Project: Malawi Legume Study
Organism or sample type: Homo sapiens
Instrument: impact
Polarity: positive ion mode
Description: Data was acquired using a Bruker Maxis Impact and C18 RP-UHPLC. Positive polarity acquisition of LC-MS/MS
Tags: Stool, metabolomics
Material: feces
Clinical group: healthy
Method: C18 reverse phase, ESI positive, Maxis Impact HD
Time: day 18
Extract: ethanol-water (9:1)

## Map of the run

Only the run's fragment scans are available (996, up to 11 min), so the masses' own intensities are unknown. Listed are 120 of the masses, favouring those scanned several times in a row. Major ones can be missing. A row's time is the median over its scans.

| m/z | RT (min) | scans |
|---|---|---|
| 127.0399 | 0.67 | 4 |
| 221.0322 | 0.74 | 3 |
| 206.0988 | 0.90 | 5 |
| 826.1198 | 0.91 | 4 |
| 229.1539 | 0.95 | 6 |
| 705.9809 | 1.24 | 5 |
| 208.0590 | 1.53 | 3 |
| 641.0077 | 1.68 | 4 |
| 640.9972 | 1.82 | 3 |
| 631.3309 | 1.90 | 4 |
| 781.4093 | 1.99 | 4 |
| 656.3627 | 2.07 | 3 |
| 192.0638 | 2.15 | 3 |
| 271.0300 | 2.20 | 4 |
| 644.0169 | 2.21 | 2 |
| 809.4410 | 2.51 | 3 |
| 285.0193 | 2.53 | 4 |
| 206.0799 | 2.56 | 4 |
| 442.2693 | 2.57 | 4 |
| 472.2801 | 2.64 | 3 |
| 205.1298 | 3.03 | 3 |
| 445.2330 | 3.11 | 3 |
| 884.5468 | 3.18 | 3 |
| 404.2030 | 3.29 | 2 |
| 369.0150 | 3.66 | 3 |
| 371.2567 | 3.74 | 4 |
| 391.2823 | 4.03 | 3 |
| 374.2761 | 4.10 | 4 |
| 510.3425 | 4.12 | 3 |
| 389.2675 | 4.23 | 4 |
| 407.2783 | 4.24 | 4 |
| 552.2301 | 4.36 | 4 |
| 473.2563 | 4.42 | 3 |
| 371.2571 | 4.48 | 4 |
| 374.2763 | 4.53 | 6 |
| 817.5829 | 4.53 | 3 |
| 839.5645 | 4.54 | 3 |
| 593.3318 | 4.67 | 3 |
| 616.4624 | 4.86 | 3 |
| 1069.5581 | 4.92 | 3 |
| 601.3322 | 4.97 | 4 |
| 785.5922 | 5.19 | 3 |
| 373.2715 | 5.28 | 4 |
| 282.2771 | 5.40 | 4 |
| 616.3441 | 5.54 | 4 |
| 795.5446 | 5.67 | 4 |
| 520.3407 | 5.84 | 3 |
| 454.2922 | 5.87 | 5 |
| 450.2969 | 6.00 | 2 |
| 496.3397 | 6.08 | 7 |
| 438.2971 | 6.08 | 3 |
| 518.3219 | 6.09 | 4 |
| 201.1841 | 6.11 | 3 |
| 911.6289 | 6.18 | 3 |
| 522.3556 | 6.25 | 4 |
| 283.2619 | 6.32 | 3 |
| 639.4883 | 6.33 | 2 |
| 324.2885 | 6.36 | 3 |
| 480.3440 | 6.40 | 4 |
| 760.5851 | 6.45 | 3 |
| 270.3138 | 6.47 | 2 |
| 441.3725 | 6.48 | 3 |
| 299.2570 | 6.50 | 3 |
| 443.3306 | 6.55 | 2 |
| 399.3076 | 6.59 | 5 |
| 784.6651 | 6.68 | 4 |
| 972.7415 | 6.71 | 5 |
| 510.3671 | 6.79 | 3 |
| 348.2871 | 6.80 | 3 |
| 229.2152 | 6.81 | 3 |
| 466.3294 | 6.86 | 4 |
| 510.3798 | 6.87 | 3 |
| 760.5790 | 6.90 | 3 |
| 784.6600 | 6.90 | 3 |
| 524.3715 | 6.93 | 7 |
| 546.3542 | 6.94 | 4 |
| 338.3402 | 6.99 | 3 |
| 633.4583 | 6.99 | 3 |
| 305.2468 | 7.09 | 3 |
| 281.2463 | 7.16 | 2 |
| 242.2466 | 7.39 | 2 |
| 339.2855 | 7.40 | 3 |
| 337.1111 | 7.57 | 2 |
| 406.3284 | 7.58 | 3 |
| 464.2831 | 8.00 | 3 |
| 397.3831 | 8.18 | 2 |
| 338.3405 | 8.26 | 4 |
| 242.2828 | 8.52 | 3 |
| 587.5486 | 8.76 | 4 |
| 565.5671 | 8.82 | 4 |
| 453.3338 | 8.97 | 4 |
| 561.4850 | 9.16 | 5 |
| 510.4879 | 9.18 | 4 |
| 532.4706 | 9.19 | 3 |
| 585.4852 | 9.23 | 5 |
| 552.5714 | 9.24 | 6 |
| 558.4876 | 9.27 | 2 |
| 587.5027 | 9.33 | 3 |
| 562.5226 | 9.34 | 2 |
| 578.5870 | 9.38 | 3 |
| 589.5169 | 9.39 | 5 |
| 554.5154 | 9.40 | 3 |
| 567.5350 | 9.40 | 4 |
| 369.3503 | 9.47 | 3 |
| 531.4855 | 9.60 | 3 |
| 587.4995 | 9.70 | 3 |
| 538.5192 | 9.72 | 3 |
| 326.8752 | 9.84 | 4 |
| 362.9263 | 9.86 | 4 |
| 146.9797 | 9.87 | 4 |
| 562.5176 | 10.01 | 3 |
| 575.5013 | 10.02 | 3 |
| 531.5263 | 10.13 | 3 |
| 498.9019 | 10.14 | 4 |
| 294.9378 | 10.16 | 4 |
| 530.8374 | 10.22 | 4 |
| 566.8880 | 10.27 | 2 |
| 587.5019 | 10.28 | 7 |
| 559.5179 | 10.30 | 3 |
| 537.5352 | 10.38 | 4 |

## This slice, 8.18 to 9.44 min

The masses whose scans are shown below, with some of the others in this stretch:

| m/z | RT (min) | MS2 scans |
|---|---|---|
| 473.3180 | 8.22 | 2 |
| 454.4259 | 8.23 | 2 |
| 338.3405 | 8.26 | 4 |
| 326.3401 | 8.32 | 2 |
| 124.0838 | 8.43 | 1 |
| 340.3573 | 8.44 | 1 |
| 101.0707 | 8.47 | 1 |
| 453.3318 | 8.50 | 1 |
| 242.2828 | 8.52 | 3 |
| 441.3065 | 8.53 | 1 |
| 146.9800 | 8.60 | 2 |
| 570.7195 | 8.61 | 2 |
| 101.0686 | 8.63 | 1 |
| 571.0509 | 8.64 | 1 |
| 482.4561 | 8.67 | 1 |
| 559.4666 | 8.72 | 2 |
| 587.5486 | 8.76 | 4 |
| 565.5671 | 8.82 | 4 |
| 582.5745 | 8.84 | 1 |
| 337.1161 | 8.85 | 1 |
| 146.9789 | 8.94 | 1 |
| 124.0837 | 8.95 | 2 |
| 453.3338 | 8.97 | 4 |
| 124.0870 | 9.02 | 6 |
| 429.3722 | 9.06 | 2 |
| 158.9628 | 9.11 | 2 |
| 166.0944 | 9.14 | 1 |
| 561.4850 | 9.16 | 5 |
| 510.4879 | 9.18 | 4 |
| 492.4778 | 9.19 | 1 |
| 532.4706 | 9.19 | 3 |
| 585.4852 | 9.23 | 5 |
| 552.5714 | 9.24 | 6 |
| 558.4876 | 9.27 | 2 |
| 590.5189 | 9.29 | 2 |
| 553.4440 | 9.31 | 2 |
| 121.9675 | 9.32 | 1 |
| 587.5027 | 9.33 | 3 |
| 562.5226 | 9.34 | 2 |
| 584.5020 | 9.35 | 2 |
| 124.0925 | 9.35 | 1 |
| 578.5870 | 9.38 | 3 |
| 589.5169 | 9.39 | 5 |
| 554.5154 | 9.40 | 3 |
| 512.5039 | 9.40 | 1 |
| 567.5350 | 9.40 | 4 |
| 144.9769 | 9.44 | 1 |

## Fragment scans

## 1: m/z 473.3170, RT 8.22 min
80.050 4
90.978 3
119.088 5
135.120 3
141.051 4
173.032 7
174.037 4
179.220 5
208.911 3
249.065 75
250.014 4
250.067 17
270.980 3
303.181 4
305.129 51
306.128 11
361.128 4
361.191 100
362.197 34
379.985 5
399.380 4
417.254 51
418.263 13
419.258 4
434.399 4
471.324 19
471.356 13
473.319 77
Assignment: Likely formula C29H45O3P ([M+H]+, ion C29H46O3P+). Likely class: Benzene and substituted derivatives.
Peak formulas, by exact mass:
- 249.065 C13H14O3P+
- 305.129 C17H22O3P+ (C12H24 lost)
- 361.191 C21H30O3P+ (C8H16 lost)
- 417.254 C25H38O3P+ (C4H8 lost)
- 473.319 precursor
Chance of each structure for C29H45O3P [M+H]+:
- CC(C)(C)c1ccc(OP(C)(=O)Oc2ccc(C(C)(C)C)cc2C(C)(C)C)c(C(C)(C)C)c1, p=25%
- bis(2,4-ditert-butylphenyl) methyl phosphite, COP(Oc1ccc(C(C)(C)C)cc1C(C)(C)C)Oc1ccc(C(C)(C)C)cc1C(C)(C)C, p=14%
- Cc1cc(C(C)(C)C)c(OP(O)Oc2ccc(C(C)(C)C)cc2C(C)(C)C)c(C(C)(C)C)c1, p=11%
- not listed, p=50%

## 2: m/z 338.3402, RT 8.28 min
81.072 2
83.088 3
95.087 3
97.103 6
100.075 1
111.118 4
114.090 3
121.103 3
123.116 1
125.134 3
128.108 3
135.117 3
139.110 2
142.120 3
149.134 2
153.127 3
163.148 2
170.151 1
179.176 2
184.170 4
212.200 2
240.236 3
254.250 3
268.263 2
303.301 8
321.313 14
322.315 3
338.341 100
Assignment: Likely formula C22H43NO ([M+H]+, ion C22H44NO+).
Peak formulas, by exact mass:
- 95.087 C7H11+
- 97.103 C7H13+
- 100.075 C5H10NO+
- 111.118 C8H15+
- 114.090 C6H12NO+
- 123.116 C9H15+
- 125.134 C9H17+
- 128.108 C7H14NO+
- 135.117 C10H15+
- 153.127 C10H17O+ (C12H27N lost)
- 163.148 C12H19+
- 184.170 C11H22NO+ (C11H22 lost)
- 212.200 C13H26NO+ (C9H18 lost)
- 254.250 C16H32NO+ (C6H12 lost)
- 268.263 C17H34NO+ (C5H10 lost)
- 303.301 C22H39+ (H2O + NH3 lost)
- 321.313 C22H41O+ (NH3 lost)
- 338.341 precursor

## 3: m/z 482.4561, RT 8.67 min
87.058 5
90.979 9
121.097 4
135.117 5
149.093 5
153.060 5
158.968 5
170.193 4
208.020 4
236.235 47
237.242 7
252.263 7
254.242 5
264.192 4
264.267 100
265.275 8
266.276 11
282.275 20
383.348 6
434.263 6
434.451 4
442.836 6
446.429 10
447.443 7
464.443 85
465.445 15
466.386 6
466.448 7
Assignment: Level 3: Cer 30:1;O2 | C30H59NO3 | [M+H]+.
Peak formulas, by exact mass:
- 135.117 C10H15+
- 236.235 C16H30N+
- 264.267 C18H34N+
- 383.348 C24H47O3+ (C6H13N lost)
- 464.443 C30H58NO2+ (H2O lost)

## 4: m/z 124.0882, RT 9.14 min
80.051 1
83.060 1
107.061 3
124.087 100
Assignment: Ion formula C6H10N3+; adduct and structure open.
Peak formulas, by exact mass:
- 83.060 C4H7N2+ (C2H3N lost)
- 107.061 C6H7N2+ (NH3 lost)
- 124.087 precursor

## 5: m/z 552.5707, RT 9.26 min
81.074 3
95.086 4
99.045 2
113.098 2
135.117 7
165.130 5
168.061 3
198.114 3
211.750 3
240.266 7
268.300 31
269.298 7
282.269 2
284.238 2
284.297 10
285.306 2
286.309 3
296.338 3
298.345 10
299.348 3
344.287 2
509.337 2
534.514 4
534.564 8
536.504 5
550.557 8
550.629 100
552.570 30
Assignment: Ion formula C36H74NO2+; adduct and structure open. A better scan would help confirm this.

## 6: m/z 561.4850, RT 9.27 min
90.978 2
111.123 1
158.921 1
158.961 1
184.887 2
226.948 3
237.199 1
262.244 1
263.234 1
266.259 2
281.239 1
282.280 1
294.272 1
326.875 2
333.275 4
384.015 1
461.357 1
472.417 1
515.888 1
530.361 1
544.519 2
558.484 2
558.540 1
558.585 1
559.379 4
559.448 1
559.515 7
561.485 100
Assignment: Ion formula C34H66NaO4+; adduct and structure open. Another ion of the same compound would help confirm this.

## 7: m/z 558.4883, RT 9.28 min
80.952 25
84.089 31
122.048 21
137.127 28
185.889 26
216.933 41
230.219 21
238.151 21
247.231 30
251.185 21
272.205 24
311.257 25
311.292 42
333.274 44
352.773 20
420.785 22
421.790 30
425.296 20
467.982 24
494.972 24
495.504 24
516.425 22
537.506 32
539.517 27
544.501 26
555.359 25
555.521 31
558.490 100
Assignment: Tentative composition C34H65NNaO3+. Another ion of the same compound would help confirm this. Much of the strong signal is not assigned to this ion.

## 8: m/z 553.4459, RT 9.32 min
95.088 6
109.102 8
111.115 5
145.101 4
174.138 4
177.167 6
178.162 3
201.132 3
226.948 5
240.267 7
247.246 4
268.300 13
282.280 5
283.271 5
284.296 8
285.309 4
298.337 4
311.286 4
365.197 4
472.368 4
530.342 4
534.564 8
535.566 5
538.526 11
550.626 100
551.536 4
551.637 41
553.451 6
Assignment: Small ions: 111.115 C8H15+, 109.102 C8H13+. No formula scored well. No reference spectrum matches.

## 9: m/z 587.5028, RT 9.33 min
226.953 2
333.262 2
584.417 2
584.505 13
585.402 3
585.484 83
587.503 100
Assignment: Tentative composition C36H68NaO4+. A better scan would help confirm this.

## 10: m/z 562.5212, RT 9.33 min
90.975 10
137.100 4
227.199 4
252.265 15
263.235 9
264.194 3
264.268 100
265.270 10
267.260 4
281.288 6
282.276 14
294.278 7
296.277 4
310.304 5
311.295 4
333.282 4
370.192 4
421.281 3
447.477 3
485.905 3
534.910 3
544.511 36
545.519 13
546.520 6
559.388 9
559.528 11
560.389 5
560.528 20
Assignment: Likely formula C36H67NO3 ([M+H]+, ion C36H68NO3+).
Peak formulas, by exact mass:
- 227.199 C14H27O2+
- 263.235 C18H31O+
- 264.268 C18H34N+
- 294.278 C19H36NO+
- 311.295 C20H39O2+
- 544.511 C36H66NO2+ (H2O lost)

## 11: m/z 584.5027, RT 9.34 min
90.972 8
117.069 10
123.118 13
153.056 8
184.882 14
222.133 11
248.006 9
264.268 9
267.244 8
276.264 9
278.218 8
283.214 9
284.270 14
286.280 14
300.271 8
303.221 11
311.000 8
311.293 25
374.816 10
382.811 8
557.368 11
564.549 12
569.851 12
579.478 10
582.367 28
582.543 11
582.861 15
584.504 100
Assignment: Elutes with scan 10, and together they fit one molecule, C36H67NO3, as [M+H]+ there and [M+Na]+ here. That would make the ion C36H67NNaO3+.

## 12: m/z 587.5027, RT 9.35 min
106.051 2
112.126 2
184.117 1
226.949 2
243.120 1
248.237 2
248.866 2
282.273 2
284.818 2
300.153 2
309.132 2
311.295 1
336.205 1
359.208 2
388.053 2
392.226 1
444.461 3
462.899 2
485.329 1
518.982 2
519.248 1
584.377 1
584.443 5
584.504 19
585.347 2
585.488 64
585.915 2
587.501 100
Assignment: Tentative composition C36H68NaO4+. A better scan would help confirm this.

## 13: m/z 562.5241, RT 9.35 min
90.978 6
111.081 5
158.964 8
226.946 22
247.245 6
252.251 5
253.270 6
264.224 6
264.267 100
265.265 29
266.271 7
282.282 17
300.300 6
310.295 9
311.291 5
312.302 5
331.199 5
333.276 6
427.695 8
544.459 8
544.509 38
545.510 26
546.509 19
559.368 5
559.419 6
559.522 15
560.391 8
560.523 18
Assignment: Tentatively the lipid Cer 36:3;O2 (C36H67NO3, [M+H]+). A better scan would help confirm this.
Peak formulas, by exact mass:
- 111.081 C7H11O+
- 264.267 C18H34N+
- 282.282 C18H36NO+
- 311.291 C20H39O2+
- 333.276 C22H37O2+
- 544.509 C36H66NO2+ (H2O lost)

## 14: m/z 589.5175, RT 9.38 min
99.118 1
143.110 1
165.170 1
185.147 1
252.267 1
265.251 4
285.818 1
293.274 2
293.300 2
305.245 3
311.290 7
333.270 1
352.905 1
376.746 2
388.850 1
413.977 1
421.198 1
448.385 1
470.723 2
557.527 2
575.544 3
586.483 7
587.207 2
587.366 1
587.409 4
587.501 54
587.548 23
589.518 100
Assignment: Tentative composition C36H70NaO4+. A better scan would help confirm this.

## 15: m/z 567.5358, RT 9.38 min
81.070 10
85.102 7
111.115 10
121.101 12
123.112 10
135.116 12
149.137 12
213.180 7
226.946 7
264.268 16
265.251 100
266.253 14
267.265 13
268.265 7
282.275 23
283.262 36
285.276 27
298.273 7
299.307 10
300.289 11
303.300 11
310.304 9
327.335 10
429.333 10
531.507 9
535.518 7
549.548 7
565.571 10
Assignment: Tentative composition C36H71O4+. Likely class: Fatty Acyls.
Peak formulas, by exact mass:
- 81.070 C6H9+
- 85.102 C6H13+
- 111.115 C8H15+
- 121.101 C9H13+
- 135.116 C10H15+
- 265.251 C18H33O+
- 283.262 C18H35O2+

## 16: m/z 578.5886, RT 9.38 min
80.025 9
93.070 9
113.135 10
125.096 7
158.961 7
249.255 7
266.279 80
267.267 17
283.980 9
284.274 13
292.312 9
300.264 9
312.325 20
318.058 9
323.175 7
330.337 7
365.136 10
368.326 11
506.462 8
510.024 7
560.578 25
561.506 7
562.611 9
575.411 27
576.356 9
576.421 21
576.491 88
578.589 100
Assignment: Tentative composition C38H76NO2+. A better scan would help confirm this.

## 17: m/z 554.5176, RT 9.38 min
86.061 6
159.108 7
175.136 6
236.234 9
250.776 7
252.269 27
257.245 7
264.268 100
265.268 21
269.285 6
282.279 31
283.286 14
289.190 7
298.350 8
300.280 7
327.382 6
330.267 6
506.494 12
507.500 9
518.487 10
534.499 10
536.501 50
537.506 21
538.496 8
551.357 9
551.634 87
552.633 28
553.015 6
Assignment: Likely formula C34H67NO4 ([M+H]+, ion C34H68NO4+). A better scan would help confirm this.
Peak formulas, by exact mass:
- 86.061 C4H8NO+
- 252.269 C17H34N+
- 257.245 C16H33O2+
- 264.268 C18H34N+
- 269.285 C18H37O+
- 282.279 C18H36NO+
- 330.267 C18H36NO4+
- 506.494 C33H64NO2+ (CH4O2 lost)
- 518.487 C34H64NO2+ (2 H2O lost)
- 536.501 C34H66NO3+ (H2O lost)

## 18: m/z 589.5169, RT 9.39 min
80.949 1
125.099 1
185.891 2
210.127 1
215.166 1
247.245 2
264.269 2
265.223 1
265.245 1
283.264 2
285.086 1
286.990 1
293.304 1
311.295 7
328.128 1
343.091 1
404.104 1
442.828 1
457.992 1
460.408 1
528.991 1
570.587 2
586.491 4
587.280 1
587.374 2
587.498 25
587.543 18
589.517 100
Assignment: Tentative composition C36H70NaO4+. A better scan would help confirm this.

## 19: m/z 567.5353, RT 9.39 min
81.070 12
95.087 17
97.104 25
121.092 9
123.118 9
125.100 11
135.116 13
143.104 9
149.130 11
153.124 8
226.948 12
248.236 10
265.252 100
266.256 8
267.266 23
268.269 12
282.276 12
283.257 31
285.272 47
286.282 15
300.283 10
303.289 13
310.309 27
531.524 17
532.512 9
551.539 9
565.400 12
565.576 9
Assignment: Tentative composition C36H71O4+. Much of the strong signal is not assigned to this ion.

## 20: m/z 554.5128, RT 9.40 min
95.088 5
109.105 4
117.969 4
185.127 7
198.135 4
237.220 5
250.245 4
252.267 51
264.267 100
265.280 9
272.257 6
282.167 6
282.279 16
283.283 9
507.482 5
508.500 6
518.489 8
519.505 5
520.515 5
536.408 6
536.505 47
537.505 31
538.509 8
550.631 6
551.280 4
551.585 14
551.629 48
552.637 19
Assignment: Likely formula C34H67NO4 ([M+H]+, ion C34H68NO4+).
Peak formulas, by exact mass:
- 237.220 C16H29O+
- 252.267 C17H34N+
- 264.267 C18H34N+
- 272.257 C16H34NO2+
- 282.279 C18H36NO+
- 507.482 C33H63O3+ (CH5NO lost)
- 518.489 C34H64NO2+ (2 H2O lost)
- 536.505 C34H66NO3+ (H2O lost)

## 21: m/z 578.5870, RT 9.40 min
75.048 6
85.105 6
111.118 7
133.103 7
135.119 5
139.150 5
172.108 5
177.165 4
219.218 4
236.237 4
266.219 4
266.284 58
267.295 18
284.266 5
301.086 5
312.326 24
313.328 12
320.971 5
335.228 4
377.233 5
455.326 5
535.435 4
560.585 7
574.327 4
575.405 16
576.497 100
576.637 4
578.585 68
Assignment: Tentative composition C38H76NO2+. A better scan would help confirm this.

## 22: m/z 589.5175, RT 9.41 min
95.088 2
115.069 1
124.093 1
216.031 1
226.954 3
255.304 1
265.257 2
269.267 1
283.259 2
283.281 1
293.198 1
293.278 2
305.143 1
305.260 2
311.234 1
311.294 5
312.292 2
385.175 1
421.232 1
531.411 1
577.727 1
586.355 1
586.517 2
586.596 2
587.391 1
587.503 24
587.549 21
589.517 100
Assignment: Ion formula C36H70NaO4+; adduct and structure open. Another ion of the same compound would help confirm this.

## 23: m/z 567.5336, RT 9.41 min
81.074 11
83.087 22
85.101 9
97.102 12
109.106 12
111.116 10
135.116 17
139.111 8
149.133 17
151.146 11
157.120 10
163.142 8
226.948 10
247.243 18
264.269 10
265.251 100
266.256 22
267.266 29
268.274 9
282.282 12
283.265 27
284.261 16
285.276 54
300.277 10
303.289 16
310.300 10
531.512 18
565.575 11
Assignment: Ion formula C36H71O4+; adduct and structure open. Likely class: Fatty Acyls.
Peak formulas, by exact mass:
- 85.101 C6H13+
- 97.102 C7H13+
- 111.116 C8H15+
- 135.116 C10H15+
- 139.111 C9H15O+
- 149.133 C11H17+
- 247.243 C18H31+
- 265.251 C18H33O+
- 267.266 C18H35O+
- 283.265 C18H35O2+
- 285.276 C18H37O2+
- 303.289 C18H39O3+
- 531.512 C36H67O2+ (2 H2O lost)

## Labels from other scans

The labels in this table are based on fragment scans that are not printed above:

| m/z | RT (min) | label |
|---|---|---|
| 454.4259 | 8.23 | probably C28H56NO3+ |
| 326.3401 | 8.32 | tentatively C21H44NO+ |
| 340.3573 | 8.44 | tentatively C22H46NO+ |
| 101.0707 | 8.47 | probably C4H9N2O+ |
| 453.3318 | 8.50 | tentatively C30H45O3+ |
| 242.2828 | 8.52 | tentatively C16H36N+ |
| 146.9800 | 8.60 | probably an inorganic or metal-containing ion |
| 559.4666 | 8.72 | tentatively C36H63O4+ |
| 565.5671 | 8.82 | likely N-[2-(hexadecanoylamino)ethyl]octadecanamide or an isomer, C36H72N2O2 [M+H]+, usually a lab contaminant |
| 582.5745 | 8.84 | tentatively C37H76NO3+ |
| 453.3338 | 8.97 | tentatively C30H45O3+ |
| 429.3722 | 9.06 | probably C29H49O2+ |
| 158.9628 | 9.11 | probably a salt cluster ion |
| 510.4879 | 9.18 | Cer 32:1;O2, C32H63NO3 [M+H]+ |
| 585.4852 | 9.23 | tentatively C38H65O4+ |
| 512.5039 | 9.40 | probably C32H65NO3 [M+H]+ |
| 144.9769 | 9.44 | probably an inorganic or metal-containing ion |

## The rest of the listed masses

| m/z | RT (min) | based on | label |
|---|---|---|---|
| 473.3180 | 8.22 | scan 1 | probably C29H45O3P [M+H]+ |
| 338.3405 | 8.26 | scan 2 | probably C22H43NO [M+H]+ |
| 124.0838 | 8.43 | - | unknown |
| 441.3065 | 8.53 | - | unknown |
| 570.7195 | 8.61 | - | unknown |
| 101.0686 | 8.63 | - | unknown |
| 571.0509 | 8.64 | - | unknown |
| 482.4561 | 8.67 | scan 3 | Cer 30:1;O2, C30H59NO3 [M+H]+ |
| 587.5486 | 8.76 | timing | probably [M+Na]+ of the molecule that gives 565.5671 (likely N-[2-(hexadecanoylamino)ethyl]octadecanamide or an isomer), usually a lab contaminant |
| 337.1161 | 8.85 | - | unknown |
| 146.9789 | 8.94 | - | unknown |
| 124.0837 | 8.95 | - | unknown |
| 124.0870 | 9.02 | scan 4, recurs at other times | C6H10N3+ (perhaps background, or a peak's tail) |
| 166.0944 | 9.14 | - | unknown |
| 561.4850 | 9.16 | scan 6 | probably C34H66NaO4+ |
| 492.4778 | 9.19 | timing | probably [M+H-H2O]+ of the molecule that gives 510.4879 (Cer 32:1;O2) |
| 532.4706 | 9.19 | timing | probably [M+Na]+ of the molecule that gives 510.4879 (Cer 32:1;O2) |
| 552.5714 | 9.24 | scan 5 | probably C36H74NO2+ |
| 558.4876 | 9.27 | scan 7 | tentatively C34H65NNaO3+ (the spectrum may be mixed) |
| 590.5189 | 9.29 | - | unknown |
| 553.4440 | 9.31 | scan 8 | unknown |
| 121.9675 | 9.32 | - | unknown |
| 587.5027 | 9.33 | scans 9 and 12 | tentatively C36H68NaO4+ |
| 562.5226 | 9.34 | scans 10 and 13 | tentatively Cer 36:3;O2, C36H67NO3 [M+H]+ |
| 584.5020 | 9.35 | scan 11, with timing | probably [M+Na]+ of the molecule that gives 562.5226 (tentatively Cer 36:3;O2) |
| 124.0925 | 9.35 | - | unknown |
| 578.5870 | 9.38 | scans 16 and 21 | tentatively C38H76NO2+ |
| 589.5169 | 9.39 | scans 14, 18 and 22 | tentatively C36H70NaO4+ |
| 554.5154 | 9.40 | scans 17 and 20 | probably C34H67NO4 [M+H]+ |
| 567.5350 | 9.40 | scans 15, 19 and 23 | tentatively C36H71O4+ |

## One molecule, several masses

- At 8.82 min, 2 masses probably come from one molecule, likely N-[2-(hexadecanoylamino)ethyl]octadecanamide or an isomer (C36H72N2O2), usually a lab contaminant: 565.5671 [M+H]+ and 587.5486 [M+Na]+.
- At 9.18 min, 3 masses probably come from one molecule, Cer 32:1;O2 (C32H63NO3): 510.4879 [M+H]+, 532.4706 [M+Na]+ and 492.4778 [M+H-H2O]+.
- At 9.34 min, 2 masses probably come from one molecule, tentatively Cer 36:3;O2 (C36H67NO3): 562.5226 [M+H]+ and 584.5020 [M+Na]+.